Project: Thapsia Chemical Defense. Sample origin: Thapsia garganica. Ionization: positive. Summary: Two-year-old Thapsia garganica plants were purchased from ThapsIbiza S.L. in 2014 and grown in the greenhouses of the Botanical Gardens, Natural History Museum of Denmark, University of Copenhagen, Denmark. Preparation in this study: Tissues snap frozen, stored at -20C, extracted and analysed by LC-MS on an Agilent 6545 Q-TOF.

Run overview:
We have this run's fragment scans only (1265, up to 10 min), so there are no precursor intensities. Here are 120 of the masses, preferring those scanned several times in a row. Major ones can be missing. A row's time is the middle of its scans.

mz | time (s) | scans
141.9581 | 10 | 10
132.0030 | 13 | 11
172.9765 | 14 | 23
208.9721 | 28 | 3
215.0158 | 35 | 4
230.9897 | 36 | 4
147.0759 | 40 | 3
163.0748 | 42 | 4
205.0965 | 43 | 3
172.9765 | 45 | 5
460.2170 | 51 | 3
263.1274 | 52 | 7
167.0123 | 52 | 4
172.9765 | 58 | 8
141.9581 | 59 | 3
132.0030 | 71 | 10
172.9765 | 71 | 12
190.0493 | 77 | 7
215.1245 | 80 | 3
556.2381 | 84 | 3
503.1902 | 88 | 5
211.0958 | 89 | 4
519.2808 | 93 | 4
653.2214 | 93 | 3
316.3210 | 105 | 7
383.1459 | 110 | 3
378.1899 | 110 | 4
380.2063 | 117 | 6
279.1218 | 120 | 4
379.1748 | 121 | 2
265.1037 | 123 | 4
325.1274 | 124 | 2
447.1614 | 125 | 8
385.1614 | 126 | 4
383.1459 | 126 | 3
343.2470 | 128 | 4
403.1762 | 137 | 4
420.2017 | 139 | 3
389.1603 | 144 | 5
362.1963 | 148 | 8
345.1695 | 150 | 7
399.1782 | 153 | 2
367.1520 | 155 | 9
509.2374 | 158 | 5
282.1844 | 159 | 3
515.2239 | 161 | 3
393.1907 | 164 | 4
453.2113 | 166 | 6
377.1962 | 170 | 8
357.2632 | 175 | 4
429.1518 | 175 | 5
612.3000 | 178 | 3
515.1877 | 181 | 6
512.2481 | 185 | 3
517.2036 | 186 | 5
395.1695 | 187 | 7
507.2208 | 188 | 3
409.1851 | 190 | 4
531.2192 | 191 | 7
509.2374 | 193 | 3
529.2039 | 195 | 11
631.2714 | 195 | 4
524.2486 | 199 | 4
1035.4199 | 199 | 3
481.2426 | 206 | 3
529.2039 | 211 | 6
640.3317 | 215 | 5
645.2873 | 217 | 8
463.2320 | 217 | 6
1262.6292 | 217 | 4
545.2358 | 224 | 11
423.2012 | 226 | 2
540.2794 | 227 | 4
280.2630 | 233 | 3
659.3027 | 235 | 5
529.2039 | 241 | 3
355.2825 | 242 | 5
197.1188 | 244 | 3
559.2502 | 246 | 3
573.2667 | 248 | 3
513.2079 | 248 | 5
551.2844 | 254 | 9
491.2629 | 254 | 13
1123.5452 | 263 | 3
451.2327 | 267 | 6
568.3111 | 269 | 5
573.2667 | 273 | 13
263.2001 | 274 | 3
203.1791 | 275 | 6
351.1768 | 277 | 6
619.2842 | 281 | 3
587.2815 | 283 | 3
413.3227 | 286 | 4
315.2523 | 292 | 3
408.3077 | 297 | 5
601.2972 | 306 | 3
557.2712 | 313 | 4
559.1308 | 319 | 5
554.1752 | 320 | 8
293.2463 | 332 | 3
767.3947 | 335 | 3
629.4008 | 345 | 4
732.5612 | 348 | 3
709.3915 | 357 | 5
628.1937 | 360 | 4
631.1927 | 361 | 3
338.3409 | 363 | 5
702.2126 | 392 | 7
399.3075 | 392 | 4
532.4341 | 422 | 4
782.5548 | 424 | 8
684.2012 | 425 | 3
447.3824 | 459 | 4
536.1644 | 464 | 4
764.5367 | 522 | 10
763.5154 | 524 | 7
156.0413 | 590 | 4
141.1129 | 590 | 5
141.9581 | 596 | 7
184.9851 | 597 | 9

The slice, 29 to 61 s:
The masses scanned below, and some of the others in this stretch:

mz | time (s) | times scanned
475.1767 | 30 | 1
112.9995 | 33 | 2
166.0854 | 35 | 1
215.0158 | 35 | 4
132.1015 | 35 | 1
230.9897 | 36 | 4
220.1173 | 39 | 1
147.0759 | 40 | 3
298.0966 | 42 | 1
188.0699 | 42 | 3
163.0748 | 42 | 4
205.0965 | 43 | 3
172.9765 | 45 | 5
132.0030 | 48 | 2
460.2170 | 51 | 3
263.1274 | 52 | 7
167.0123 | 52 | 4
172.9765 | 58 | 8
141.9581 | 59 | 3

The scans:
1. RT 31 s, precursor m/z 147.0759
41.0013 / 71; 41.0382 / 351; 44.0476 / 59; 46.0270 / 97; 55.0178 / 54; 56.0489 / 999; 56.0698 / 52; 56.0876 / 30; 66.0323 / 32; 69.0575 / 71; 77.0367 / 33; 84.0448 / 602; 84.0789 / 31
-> [M+H]+ of C5H10N2O3, probably Glutamine, NC(=O)CCC(N)C(=O)O. Likely class: Carboxylic acids and derivatives.
Ranked candidates for C5H10N2O3 [M+H]+: Glutamine, NC(=O)CCC(N)C(=O)O: 87%; none of these: 13%
Peak assignments: 41.0013: C2HO+ (loss of C3H10N2O2); 41.0382: C3H5+ (loss of C2H6N2O3); 55.0178: C3H3O+ (loss of C2H8N2O2); 56.0489: C3H6N+ (loss of C2H5NO3); 84.0448: C4H6NO+ (loss of CH5NO2)

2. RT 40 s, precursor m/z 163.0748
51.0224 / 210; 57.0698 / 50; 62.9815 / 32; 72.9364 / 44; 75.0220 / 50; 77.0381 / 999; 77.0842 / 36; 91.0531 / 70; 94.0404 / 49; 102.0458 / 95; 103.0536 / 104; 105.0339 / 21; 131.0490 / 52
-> Tentatively Methylcinnamate, COC(=O)C=Cc1ccccc1 or a related isomer (C10H10O2, [M+H]+).
Ranked candidates for C10H10O2 [M+H]+: Methylcinnamate, COC(=O)C=Cc1ccccc1: 40%; none of these: 60%
Peak assignments: 51.0224: C4H3+ (loss of C6H8O2); 77.0381: C6H5+ (loss of C4H6O2); 91.0531: C7H7+ (loss of C3H4O2); 103.0536: C8H7+ (loss of C2H4O2); 131.0490: C9H7O+ (loss of CH4O)

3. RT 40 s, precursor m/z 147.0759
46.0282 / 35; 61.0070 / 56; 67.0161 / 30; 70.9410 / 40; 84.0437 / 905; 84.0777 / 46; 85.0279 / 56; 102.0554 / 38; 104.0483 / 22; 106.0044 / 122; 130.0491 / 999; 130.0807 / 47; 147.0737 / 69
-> [M+H]+ of C5H10N2O3, probably Glutamine, NC(=O)CCC(N)C(=O)O. Likely class: Carboxylic acids and derivatives.
Ranked candidates for C5H10N2O3 [M+H]+: Glutamine, NC(=O)CCC(N)C(=O)O: 89%; none of these: 11%
Peak assignments: 84.0437: C4H6NO+ (loss of CH5NO2); 85.0279: C4H5O2+ (loss of CH6N2O); 130.0491: C5H8NO3+ (loss of NH3)

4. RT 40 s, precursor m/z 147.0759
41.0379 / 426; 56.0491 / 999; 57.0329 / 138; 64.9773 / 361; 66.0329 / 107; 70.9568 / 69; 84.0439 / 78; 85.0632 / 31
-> [M+H]+ of C5H10N2O3, probably Glutamine, NC(=O)CCC(N)C(=O)O. Likely class: Carboxylic acids and derivatives.
Ranked candidates for C5H10N2O3 [M+H]+: Glutamine, NC(=O)CCC(N)C(=O)O: 84%; none of these: 16%
Peak assignments: 41.0379: C3H5+ (loss of C2H6N2O3); 56.0491: C3H6N+ (loss of C2H5NO3); 57.0329: C3H5O+ (loss of C2H6N2O2); 66.0329: C4H4N+; 84.0439: C4H6NO+ (loss of CH5NO2)

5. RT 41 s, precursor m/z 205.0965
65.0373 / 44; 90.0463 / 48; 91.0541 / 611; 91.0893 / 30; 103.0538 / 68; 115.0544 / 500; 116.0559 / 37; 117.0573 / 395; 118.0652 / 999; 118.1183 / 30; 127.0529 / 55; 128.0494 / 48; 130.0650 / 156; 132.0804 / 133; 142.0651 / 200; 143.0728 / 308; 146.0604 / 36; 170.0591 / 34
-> C11H13N2O2+; most likely C11H12N2O2 as [M+H]+. No structure assigned. This scan alone may not settle the call.
Peak assignments: 65.0373: C5H5+ (loss of C6H8N2O2); 91.0541: C7H7+ (loss of C4H6N2O2); 103.0538: C8H7+ (loss of C3H6N2O2); 115.0544: C9H7+ (loss of C2H6N2O2); 117.0573: C8H7N+•; 118.0652: C8H8N+ (loss of C3H5NO2); 127.0529: C10H7+ (loss of CH6N2O2); 128.0494: C9H6N+ (loss of C2H7NO2); 130.0650: C9H8N+ (loss of C2H5NO2); 132.0804: C9H10N+ (loss of C2H3NO2); 142.0651: C10H8N+ (loss of CH5NO2); 143.0728: C10H9N+•

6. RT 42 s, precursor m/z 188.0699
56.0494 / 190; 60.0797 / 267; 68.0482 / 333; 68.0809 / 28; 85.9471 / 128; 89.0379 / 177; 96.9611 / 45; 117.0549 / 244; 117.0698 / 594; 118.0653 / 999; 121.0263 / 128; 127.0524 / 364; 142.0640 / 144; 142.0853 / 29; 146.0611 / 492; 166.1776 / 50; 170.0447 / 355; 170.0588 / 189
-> Appears at about the same time as scan 5, and together they fit one molecule, C11H12N2O2, as [M+H]+ there and [M+H-NH3]+ here. That would make the ion C11H10NO2+.
Peak assignments: 56.0494: C3H6N+ (loss of C8H4O2); 68.0482: C4H6N+ (loss of C7H4O2); 89.0379: C7H5+ (loss of C4H5NO2); 117.0698: C9H9+ (loss of C2HNO2); 118.0653: C8H8N+ (loss of C3H2O2); 127.0524: C10H7+ (loss of CH3NO2); 142.0640: C10H8N+ (loss of CH2O2); 170.0588: C11H8NO+ (loss of H2O)

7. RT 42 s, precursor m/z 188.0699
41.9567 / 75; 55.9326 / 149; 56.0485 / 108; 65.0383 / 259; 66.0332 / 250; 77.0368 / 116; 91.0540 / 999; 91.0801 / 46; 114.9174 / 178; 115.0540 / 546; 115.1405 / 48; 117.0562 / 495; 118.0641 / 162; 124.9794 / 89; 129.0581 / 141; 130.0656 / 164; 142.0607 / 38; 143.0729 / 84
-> Appears at about the same time as scan 5, and the two masses fit one molecule, C11H12N2O2, as [M+H]+ there and [M+H-NH3]+ here. So this ion is probably C11H10NO2+.
Peak assignments: 56.0485: C3H6N+ (loss of C8H4O2); 65.0383: C5H5+ (loss of C6H5NO2); 66.0332: C4H4N+ (loss of C7H6O2); 91.0540: C7H7+ (loss of C4H3NO2); 115.0540: C9H7+ (loss of C2H3NO2); 117.0562: C8H7N+•; 118.0641: C8H8N+ (loss of C3H2O2); 130.0656: C9H8N+ (loss of C2H2O2)

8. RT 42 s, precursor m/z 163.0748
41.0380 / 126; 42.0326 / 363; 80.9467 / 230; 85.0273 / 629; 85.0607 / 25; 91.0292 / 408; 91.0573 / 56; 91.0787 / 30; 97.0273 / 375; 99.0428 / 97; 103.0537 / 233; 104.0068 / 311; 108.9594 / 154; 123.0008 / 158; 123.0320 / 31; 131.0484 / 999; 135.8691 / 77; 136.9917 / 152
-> C10H11O2+; most likely C10H10O2 as [M+H]+. No structure assigned.
Peak assignments: 41.0380: C3H5+ (loss of C7H6O2); 85.0273: C4H5O2+ (loss of C6H6); 97.0273: C5H5O2+ (loss of C5H6); 99.0428: C5H7O2+ (loss of C5H4); 103.0537: C8H7+ (loss of C2H4O2); 131.0484: C9H7O+ (loss of CH4O)

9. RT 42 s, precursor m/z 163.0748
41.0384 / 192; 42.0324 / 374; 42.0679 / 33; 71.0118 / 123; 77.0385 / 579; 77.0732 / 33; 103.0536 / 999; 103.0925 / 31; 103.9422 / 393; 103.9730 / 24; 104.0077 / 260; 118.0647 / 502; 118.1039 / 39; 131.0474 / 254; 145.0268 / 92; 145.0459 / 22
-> C10H11O2+; most likely C10H10O2 as [M+H]+. No structure assigned.
Ranked candidates for C10H10O2 [M+H]+: 2-Methoxy-4-allylidene-2,5-cyclohexadiene-1-one, C=CC=C1C=CC(=O)C(OC)=C1: 6%; Methylcinnamate, COC(=O)C=Cc1ccccc1: 4%; none of these: 90%
Peak assignments: 41.0384: C3H5+ (loss of C7H6O2); 71.0118: C3H3O2+ (loss of C7H8); 77.0385: C6H5+ (loss of C4H6O2); 103.0536: C8H7+ (loss of C2H4O2); 131.0474: C9H7O+ (loss of CH4O)

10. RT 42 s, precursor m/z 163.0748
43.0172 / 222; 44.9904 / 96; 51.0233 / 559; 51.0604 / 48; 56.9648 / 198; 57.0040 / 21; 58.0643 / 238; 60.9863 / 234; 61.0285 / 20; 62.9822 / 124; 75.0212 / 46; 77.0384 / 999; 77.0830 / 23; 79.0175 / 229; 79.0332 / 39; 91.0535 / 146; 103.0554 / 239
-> C10H11O2+; most likely C10H10O2 as [M+H]+. No structure assigned. This scan alone may not settle the call.
Peak assignments: 43.0172: C2H3O+ (loss of C8H8O); 51.0233: C4H3+ (loss of C6H8O2); 77.0384: C6H5+ (loss of C4H6O2); 79.0175: C5H3O+ (loss of C5H8O); 91.0535: C7H7+ (loss of C3H4O2)

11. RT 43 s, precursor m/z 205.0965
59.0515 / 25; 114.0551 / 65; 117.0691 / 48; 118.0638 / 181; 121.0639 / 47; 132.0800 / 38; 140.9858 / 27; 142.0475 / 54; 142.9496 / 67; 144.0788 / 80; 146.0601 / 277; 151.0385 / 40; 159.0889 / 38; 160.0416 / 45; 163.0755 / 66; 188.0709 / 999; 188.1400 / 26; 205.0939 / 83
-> Formula C11H12N2O2, ion [M+H]+. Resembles Tryptophan (NC(Cc1c[nH]c2ccccc12)C(=O)O) but not peak for peak; possibly an isomer. Ambiguous: O=C(O)CNCc1c[nH]c2ccccc12 fits too. Belongs to Indoles and derivatives.
Peak assignments: 118.0638: C8H8N+ (loss of C3H5NO2); 132.0800: C9H10N+ (loss of C2H3NO2); 146.0601: C9H8NO+ (loss of C2H5NO); 188.0709: C11H10NO2+ (loss of NH3); 205.0939: C11H13N2O2+ (precursor)

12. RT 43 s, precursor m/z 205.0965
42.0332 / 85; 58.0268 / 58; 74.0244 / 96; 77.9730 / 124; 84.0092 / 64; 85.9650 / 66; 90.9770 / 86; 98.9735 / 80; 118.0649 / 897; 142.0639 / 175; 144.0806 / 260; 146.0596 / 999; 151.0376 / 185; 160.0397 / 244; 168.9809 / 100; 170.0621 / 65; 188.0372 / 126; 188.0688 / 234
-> C11H13N2O2+; most likely C11H12N2O2 as [M+H]+. No structure assigned.
Ranked candidates for C11H12N2O2 [M+H]+: Tryptophan, NC(Cc1c[nH]c2ccccc12)C(=O)O: 10%; none of these: 90%
Peak assignments: 42.0332: C2H4N+ (loss of C9H9NO2); 74.0244: C2H4NO2+ (loss of C9H9N); 118.0649: C8H8N+ (loss of C3H5NO2); 142.0639: C10H8N+ (loss of CH5NO2); 144.0806: C10H10N+ (loss of CH3NO2); 146.0596: C9H8NO+ (loss of C2H5NO); 160.0397: C9H6NO2+ (loss of C2H7N); 188.0688: C11H10NO2+ (loss of NH3)

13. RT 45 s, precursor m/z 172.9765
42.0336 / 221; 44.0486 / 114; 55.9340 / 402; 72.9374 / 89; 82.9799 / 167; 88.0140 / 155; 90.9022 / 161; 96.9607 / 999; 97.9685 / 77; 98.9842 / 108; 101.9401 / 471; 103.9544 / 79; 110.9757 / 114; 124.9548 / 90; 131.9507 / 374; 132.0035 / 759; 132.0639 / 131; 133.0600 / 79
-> Likely inorganic or metal-containing ion.

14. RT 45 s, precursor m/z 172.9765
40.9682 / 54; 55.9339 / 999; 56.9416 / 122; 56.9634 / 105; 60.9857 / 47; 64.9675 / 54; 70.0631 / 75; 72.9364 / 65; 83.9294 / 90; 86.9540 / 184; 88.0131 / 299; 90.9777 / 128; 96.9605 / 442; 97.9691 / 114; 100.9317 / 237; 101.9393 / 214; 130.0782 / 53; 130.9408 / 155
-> Likely inorganic or metal-containing ion.

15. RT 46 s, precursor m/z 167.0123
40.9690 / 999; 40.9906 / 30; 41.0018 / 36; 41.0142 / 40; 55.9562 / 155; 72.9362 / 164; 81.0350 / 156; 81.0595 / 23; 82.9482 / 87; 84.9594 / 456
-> Likely inorganic or metal-containing ion. This scan alone may not settle the call.

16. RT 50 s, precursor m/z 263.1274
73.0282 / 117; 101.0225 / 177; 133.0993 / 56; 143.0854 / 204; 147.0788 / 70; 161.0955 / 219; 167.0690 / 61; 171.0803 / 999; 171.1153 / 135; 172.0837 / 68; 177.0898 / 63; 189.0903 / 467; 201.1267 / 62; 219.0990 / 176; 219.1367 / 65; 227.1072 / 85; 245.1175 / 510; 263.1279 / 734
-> The ion is C15H19O4+.
Peak assignments: 73.0282: C3H5O2+ (loss of C12H14O2); 101.0225: C4H5O3+ (loss of C11H14O); 143.0854: C11H11+ (loss of C4H8O4); 147.0788: C10H11O+ (loss of C5H8O3); 161.0955: C11H13O+ (loss of C4H6O3); 167.0690: C9H11O3+ (loss of C6H8O); 171.0803: C12H11O+ (loss of C3H8O3); 171.1153: C13H15+ (loss of C2H4O4); 177.0898: C11H13O2+ (loss of C4H6O2); 189.0903: C12H13O2+ (loss of C3H6O2); 201.1267: C14H17O+ (loss of CH2O3); 219.0990: C13H15O3+ (loss of C2H4O); 219.1367: C14H19O2+ (loss of CO2); 227.1072: C15H15O2+ (loss of 2 H2O); 245.1175: C15H17O3+ (loss of H2O); 263.1279: C15H19O4+ (precursor)

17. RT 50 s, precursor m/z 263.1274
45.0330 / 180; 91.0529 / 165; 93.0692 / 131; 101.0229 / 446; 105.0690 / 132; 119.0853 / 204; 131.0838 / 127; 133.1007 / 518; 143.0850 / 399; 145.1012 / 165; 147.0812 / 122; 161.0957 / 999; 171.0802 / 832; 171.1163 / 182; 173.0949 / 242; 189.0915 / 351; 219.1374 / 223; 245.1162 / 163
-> The ion is C15H19O4+.
Peak assignments: 45.0330: C2H5O+; 91.0529: C7H7+ (loss of C8H12O4); 93.0692: C7H9+ (loss of C8H10O4); 101.0229: C4H5O3+ (loss of C11H14O); 105.0690: C8H9+ (loss of C7H10O4); 119.0853: C9H11+ (loss of C6H8O4); 131.0838: C10H11+ (loss of C5H8O4); 133.1007: C10H13+ (loss of C5H6O4); 143.0850: C11H11+ (loss of C4H8O4); 145.1012: C11H13+ (loss of C4H6O4); 161.0957: C11H13O+ (loss of C4H6O3); 171.0802: C12H11O+ (loss of C3H8O3); 171.1163: C13H15+ (loss of C2H4O4); 173.0949: C12H13O+ (loss of C3H6O3); 189.0915: C12H13O2+ (loss of C3H6O2); 219.1374: C14H19O2+ (loss of CO2); 245.1162: C15H17O3+ (loss of H2O)

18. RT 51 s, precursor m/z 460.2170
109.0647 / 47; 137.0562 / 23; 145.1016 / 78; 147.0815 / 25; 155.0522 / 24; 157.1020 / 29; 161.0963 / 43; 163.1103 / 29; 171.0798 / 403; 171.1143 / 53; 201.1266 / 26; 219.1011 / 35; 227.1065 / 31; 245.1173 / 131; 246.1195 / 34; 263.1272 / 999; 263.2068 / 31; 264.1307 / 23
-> C21H34NO10+; most likely C21H30O10 as [M+NH4]+. No structure assigned.
Peak assignments: 109.0647: C7H9O+; 145.1016: C11H13+; 161.0963: C11H13O+; 171.0798: C12H11O+; 245.1173: C15H17O3+; 263.1272: C15H19O4+ (loss of C6H15NO6)

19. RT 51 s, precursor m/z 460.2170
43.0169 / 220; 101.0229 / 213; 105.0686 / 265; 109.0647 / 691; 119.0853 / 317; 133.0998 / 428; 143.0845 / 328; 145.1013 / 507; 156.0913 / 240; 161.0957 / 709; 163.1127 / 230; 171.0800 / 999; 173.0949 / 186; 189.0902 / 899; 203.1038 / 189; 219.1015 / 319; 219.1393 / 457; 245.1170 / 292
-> C21H34NO10+; most likely C21H30O10 as [M+NH4]+. No structure assigned.
Peak assignments: 43.0169: C2H3O+; 101.0229: C4H5O3+; 105.0686: C8H9+; 109.0647: C7H9O+; 119.0853: C9H11+; 133.0998: C10H13+; 143.0845: C11H11+; 145.1013: C11H13+; 161.0957: C11H13O+; 171.0800: C12H11O+; 173.0949: C12H13O+; 189.0902: C12H13O2+; 219.1015: C13H15O3+; 245.1170: C15H17O3+

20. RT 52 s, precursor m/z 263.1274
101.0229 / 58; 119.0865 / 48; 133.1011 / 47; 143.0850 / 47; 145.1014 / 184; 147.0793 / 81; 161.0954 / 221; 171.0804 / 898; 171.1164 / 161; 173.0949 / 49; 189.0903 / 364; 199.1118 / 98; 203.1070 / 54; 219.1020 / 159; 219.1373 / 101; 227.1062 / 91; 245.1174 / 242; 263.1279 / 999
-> The ion is C15H19O4+.
Peak assignments: 101.0229: C4H5O3+ (loss of C11H14O); 133.1011: C10H13+ (loss of C5H6O4); 143.0850: C11H11+ (loss of C4H8O4); 145.1014: C11H13+ (loss of C4H6O4); 147.0793: C10H11O+ (loss of C5H8O3); 161.0954: C11H13O+ (loss of C4H6O3); 171.0804: C12H11O+ (loss of C3H8O3); 171.1164: C13H15+ (loss of C2H4O4); 173.0949: C12H13O+ (loss of C3H6O3); 189.0903: C12H13O2+ (loss of C3H6O2); 199.1118: C14H15O+ (loss of CH2O2 + H2O); 203.1070: C13H15O2+ (loss of C2H4O2); 219.1020: C13H15O3+ (loss of C2H4O); 219.1373: C14H19O2+ (loss of CO2); 227.1062: C15H15O2+ (loss of 2 H2O); 245.1174: C15H17O3+ (loss of H2O); 263.1279: C15H19O4+ (precursor)

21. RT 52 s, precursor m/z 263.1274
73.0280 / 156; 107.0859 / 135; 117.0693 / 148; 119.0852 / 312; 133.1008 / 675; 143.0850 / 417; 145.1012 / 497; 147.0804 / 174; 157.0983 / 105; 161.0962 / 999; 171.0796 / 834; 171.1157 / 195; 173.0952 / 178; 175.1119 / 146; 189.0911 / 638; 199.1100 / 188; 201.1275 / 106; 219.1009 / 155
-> The ion is C15H19O4+.
Peak assignments: 73.0280: C3H5O2+ (loss of C12H14O2); 107.0859: C8H11+ (loss of C7H8O4); 117.0693: C9H9+ (loss of C6H10O4); 119.0852: C9H11+ (loss of C6H8O4); 133.1008: C10H13+ (loss of C5H6O4); 143.0850: C11H11+ (loss of C4H8O4); 145.1012: C11H13+ (loss of C4H6O4); 147.0804: C10H11O+ (loss of C5H8O3); 161.0962: C11H13O+ (loss of C4H6O3); 171.0796: C12H11O+ (loss of C3H8O3); 171.1157: C13H15+ (loss of C2H4O4); 173.0952: C12H13O+ (loss of C3H6O3); 175.1119: C12H15O+ (loss of C3H4O3); 189.0911: C12H13O2+ (loss of C3H6O2); 199.1100: C14H15O+ (loss of CH2O2 + H2O); 201.1275: C14H17O+ (loss of CH2O3); 219.1009: C13H15O3+ (loss of C2H4O)

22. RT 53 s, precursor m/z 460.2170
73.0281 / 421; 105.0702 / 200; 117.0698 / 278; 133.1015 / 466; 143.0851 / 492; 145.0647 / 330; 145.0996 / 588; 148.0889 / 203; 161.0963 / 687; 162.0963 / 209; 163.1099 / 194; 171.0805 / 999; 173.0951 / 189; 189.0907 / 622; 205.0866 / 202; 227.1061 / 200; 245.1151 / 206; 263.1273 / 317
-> The ion is C21H34NO10+.
Peak assignments: 73.0281: C3H5O2+; 105.0702: C8H9+; 117.0698: C9H9+; 133.1015: C10H13+; 143.0851: C11H11+; 145.0647: C10H9O+; 145.0996: C11H13+; 161.0963: C11H13O+; 163.1099: C11H15O+; 171.0805: C12H11O+; 173.0951: C12H13O+; 189.0907: C12H13O2+; 205.0866: C15H11N+•; 227.1061: C15H15O2+; 245.1151: C15H17O3+; 263.1273: C15H19O4+ (loss of C6H15NO6)

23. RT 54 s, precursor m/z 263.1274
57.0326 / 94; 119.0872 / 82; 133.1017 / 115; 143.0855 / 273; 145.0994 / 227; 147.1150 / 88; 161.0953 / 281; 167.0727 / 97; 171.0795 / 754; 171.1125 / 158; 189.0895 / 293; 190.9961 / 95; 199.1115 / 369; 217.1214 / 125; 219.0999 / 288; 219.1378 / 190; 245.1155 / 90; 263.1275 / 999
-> The ion is C15H19O4+.
Peak assignments: 57.0326: C3H5O+; 133.1017: C10H13+ (loss of C5H6O4); 143.0855: C11H11+ (loss of C4H8O4); 145.0994: C11H13+ (loss of C4H6O4); 147.1150: C11H15+ (loss of C4H4O4); 161.0953: C11H13O+ (loss of C4H6O3); 171.0795: C12H11O+ (loss of C3H8O3); 189.0895: C12H13O2+ (loss of C3H6O2); 199.1115: C14H15O+ (loss of CH2O2 + H2O); 217.1214: C14H17O2+ (loss of CH2O2); 219.0999: C13H15O3+ (loss of C2H4O); 219.1378: C14H19O2+ (loss of CO2); 245.1155: C15H17O3+ (loss of H2O); 263.1275: C15H19O4+ (precursor)

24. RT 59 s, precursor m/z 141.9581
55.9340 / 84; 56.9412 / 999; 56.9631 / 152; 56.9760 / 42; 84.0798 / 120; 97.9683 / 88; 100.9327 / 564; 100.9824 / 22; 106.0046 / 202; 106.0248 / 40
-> Likely inorganic or metal-containing ion.

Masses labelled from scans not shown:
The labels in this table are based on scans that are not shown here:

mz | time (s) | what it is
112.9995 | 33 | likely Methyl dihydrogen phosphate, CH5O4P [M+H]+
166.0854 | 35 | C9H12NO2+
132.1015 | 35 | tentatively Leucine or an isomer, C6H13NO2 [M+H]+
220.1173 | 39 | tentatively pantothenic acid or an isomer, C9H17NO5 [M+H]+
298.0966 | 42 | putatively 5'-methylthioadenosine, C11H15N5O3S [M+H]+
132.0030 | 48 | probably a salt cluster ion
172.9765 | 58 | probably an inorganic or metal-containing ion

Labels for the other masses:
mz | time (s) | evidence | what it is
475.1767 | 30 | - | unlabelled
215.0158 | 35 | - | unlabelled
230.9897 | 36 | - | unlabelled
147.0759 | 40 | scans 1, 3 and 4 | likely Glutamine, C5H10N2O3 [M+H]+
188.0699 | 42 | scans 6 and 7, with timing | probably [M+H-NH3]+ of the molecule that gives 205.0965 (tentatively Tryptophan or an isomer)
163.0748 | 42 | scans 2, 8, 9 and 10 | tentatively Methylcinnamate or an isomer, C10H10O2 [M+H]+
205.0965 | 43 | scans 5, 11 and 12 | tentatively Tryptophan or an isomer, C11H12N2O2 [M+H]+
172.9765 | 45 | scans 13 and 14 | probably an inorganic or metal-containing ion
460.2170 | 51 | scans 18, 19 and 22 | probably C21H30O10 [M+NH4]+
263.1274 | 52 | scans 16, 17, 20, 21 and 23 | C15H19O4+
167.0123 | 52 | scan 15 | probably an inorganic or metal-containing ion
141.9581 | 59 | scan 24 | probably an inorganic or metal-containing ion

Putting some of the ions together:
- At 43 s, 2 masses probably come from one molecule, tentatively Tryptophan or an isomer (C11H12N2O2): 205.0965 [M+H]+ and 188.0699 [M+H-NH3]+.